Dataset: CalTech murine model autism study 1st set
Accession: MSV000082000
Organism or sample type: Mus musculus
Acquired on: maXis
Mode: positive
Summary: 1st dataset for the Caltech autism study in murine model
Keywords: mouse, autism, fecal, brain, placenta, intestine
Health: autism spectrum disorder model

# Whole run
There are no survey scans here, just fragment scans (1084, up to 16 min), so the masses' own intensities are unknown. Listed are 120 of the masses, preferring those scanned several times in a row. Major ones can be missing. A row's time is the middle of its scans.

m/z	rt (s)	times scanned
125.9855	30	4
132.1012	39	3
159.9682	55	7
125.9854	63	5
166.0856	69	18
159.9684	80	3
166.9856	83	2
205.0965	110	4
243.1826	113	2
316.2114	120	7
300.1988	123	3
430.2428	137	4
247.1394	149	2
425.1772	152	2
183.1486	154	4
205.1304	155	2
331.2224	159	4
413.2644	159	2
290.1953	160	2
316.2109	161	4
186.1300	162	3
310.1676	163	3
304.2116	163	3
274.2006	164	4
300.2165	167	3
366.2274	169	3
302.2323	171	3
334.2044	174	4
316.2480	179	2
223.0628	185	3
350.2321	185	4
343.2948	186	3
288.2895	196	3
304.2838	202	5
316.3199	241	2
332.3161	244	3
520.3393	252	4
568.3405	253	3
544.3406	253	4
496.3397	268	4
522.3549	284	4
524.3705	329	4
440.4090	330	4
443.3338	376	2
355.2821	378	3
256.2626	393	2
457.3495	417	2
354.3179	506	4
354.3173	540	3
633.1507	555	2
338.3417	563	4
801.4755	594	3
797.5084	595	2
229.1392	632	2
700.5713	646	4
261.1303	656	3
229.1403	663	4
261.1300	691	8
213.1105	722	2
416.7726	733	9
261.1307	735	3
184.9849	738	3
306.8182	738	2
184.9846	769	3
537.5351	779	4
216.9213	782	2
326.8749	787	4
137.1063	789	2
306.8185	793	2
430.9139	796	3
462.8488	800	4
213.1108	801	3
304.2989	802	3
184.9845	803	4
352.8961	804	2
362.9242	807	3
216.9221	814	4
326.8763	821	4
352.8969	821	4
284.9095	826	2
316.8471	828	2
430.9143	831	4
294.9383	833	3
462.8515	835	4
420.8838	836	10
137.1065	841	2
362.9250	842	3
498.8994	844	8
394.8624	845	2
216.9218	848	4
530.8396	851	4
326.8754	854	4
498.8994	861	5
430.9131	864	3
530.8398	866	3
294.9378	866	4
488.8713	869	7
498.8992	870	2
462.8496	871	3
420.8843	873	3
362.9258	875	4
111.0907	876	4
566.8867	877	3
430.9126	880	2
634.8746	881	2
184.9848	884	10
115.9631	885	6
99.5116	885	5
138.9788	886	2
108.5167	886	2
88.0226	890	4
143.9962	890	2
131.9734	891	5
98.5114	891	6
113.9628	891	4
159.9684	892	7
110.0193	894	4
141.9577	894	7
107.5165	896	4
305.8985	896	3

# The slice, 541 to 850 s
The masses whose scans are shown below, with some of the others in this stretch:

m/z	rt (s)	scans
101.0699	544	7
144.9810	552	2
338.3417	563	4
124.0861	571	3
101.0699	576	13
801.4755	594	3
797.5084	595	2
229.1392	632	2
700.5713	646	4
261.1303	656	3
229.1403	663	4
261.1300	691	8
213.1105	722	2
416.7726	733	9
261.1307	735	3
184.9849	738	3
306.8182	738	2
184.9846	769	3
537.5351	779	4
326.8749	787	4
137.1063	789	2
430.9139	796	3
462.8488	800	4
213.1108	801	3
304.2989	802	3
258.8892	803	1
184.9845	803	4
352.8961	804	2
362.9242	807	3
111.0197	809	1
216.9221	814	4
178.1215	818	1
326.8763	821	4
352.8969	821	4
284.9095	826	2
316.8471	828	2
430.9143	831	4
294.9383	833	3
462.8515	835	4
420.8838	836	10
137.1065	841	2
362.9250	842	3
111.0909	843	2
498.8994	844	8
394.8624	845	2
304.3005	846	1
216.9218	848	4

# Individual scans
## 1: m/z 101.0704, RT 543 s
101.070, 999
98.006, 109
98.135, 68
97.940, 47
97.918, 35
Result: Best ion formula, uncertain: C4H9N2O+.

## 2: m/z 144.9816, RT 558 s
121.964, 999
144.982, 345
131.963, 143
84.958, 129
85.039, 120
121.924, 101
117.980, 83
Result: Reads as inorganic or metal-containing ion. Confidence 0.80.

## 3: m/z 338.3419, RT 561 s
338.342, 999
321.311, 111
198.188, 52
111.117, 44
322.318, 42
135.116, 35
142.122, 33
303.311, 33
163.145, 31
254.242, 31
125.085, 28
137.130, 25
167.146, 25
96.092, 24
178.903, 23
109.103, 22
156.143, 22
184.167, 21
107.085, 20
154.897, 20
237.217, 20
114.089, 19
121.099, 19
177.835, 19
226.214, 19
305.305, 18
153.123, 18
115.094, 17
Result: The ion is C22H44NO+.

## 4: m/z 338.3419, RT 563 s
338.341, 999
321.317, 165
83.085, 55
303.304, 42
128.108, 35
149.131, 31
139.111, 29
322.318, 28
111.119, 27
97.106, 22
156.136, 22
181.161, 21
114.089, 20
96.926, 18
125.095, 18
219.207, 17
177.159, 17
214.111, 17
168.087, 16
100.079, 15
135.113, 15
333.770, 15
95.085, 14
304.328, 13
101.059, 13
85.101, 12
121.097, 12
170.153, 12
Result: The ion is C22H44NO+.

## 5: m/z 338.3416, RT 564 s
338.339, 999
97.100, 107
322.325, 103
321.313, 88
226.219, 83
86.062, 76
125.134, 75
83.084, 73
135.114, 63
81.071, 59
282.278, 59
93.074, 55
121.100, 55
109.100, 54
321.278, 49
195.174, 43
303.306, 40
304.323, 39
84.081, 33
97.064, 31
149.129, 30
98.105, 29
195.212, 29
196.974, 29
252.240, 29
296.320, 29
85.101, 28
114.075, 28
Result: Likely the lipid FA 22:1 amide (C22H43NO, [M+H]+).

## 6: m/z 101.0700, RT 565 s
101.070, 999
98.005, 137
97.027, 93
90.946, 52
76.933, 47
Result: The ion is C4H9N2O+. This scan alone may not settle the call.

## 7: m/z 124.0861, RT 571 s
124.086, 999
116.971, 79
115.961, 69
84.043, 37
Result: Best ion formula, uncertain: C6H10N3+. This scan alone may not settle the call.

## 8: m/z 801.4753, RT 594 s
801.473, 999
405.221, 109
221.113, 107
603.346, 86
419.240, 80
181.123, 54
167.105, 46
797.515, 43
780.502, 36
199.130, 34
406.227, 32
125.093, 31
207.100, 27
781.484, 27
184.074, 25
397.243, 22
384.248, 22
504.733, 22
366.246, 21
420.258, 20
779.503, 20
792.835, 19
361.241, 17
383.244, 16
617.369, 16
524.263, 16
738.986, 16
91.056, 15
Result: Tentatively Trinactin, CCC1CC2CCC(O2)C(C)C(=O)OC(CC)CC2CCC(O2)C(C)C(=O)OC(CC)CC2CCC(O2)C(C)C(=O)OC(C)CC2CCC(O2)C(C)C(=O)O1 (C43H70O12, [M+Na]+). Confidence 0.50.
Assigned peaks: 125.093 C6H14NaO+ | 181.123 C11H17O2+ | 199.130 C9H20NaO3+ | 221.113 C11H18NaO3+ | 383.244 C21H35O6+ | 397.243 C18H37O9+ | 524.263 C27H40O10+• | 617.369 C35H53O9+ | 801.473 precursor
Possible structures for C43H70O12 [M+Na]+ (probability): Trinactin, CCC1CC2CCC(O2)C(C)C(=O)OC(CC)CC2CCC(O2)C(C)C(=O)OC(CC)CC2CCC(O2)C(C)C(=O)OC(C)CC2CCC(O2)C(C)C(=O)O1 (50%) | CCC1CC2CCC(O2)C(C)C(=O)OC(C)CC2CCC(O2)C(C)C(=O)OC(C(C)C)CC2CCC(O2)C(C)C(=O)OC(C)CC2CCC(O2)C(C)C(=O)O1 (38%) | something else (12%)

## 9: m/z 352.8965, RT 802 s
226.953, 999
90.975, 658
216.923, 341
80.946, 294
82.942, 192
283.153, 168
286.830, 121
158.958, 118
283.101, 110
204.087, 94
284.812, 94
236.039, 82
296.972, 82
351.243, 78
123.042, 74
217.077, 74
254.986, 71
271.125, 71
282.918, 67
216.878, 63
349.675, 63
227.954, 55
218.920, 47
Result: Reads as inorganic or metal-containing ion. Confidence 0.80.

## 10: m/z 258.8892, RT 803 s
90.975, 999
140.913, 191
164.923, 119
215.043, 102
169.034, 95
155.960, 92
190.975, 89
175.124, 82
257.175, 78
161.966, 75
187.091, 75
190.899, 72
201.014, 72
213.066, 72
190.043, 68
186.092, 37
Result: Likely salt cluster ion: CH5O4Cl2Na3K+. This scan alone may not settle the call. Confidence 0.94.

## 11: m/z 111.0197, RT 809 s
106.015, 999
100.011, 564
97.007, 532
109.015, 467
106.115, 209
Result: Best ion formula, uncertain: C2H8O3P+. This scan alone may not settle the call.

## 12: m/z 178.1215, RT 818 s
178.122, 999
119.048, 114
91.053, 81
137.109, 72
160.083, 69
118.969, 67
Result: The ion is C11H16NO+.

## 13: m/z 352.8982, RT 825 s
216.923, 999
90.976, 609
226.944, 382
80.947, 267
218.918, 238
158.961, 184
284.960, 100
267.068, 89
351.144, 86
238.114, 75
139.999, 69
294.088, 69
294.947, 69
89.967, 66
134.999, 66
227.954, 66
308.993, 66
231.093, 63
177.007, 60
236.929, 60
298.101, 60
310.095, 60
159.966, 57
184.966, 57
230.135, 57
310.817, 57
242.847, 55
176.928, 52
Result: Reads as inorganic or metal-containing ion. This scan alone may not settle the call. Confidence 0.77.

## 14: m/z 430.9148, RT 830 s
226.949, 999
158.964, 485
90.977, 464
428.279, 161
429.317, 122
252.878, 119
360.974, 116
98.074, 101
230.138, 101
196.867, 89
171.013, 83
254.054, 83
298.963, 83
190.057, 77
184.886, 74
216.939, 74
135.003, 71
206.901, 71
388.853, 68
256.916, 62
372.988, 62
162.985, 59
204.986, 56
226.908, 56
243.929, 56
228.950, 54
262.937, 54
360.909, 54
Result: Reads as salt cluster ion. This scan alone may not settle the call. Confidence 0.64.

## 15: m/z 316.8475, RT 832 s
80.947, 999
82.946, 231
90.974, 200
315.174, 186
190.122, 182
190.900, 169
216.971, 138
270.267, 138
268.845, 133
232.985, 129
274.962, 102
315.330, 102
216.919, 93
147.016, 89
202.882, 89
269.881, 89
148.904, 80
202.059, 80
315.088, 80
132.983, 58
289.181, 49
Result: Reads as inorganic or metal-containing ion. This scan alone may not settle the call. Confidence 0.62.

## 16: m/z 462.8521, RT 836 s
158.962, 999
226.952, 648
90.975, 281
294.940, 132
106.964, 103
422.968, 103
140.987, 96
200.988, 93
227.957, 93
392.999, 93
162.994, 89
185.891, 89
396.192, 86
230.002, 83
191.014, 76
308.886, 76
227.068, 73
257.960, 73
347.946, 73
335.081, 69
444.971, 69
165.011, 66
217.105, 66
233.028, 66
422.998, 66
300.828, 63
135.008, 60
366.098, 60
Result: Reads as inorganic or metal-containing ion. This scan alone may not settle the call. Confidence 0.72.

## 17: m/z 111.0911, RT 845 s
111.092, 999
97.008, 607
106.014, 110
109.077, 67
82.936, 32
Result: Best ion formula, uncertain: C6H11N2+.

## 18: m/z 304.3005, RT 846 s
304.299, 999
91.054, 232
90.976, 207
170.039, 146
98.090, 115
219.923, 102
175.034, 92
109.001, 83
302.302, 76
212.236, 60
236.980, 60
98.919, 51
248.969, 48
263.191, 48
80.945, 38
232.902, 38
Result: Best ion formula, uncertain: C21H38N+. This scan alone may not settle the call.

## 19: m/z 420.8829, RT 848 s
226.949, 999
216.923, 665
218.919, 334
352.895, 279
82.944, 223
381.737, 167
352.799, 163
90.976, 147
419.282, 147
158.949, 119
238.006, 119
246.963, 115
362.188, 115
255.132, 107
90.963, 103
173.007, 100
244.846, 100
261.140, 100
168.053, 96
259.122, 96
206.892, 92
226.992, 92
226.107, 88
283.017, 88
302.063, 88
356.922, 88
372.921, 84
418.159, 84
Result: Reads as inorganic or metal-containing ion. This scan alone may not settle the call. Confidence 0.74.

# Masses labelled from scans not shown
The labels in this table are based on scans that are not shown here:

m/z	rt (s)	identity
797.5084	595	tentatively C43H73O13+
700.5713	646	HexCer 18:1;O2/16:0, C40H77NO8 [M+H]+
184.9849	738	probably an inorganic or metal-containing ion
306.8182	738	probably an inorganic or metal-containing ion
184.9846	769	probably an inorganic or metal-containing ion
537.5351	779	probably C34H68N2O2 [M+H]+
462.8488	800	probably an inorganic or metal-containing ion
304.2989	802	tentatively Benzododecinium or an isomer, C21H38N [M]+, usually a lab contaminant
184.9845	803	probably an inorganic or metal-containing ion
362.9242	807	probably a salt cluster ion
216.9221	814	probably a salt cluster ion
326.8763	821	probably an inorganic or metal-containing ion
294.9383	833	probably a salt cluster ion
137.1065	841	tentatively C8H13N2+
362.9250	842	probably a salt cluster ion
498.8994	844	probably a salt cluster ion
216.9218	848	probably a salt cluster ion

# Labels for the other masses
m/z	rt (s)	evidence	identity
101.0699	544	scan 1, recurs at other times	tentatively C4H9N2O+ (perhaps background, or a peak's tail)
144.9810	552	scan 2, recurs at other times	probably an inorganic or metal-containing ion (perhaps background, or a peak's tail)
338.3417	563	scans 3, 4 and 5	likely FA 22:1 amide, C22H43NO [M+H]+, usually a lab contaminant
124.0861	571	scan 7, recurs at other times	tentatively C6H10N3+ (perhaps background, or a peak's tail)
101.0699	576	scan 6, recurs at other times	probably C4H9N2O+ (perhaps background, or a peak's tail)
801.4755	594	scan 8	tentatively Trinactin, C43H70O12 [M+Na]+
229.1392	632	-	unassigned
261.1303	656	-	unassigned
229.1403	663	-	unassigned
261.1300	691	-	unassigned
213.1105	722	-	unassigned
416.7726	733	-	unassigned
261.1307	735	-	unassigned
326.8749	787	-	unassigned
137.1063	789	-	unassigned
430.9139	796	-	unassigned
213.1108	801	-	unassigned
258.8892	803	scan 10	probably a salt cluster ion
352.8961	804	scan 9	probably an inorganic or metal-containing ion
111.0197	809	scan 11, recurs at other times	tentatively C2H8O3P+ (perhaps background, or a peak's tail)
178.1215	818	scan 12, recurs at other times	probably C11H16NO+ (perhaps background, or a peak's tail)
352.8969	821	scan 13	probably an inorganic or metal-containing ion
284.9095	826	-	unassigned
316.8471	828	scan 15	probably an inorganic or metal-containing ion
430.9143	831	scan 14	probably a salt cluster ion
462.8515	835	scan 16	probably an inorganic or metal-containing ion
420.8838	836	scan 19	probably an inorganic or metal-containing ion
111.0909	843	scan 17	tentatively C6H11N2+
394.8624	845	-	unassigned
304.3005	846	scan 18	tentatively C21H38N+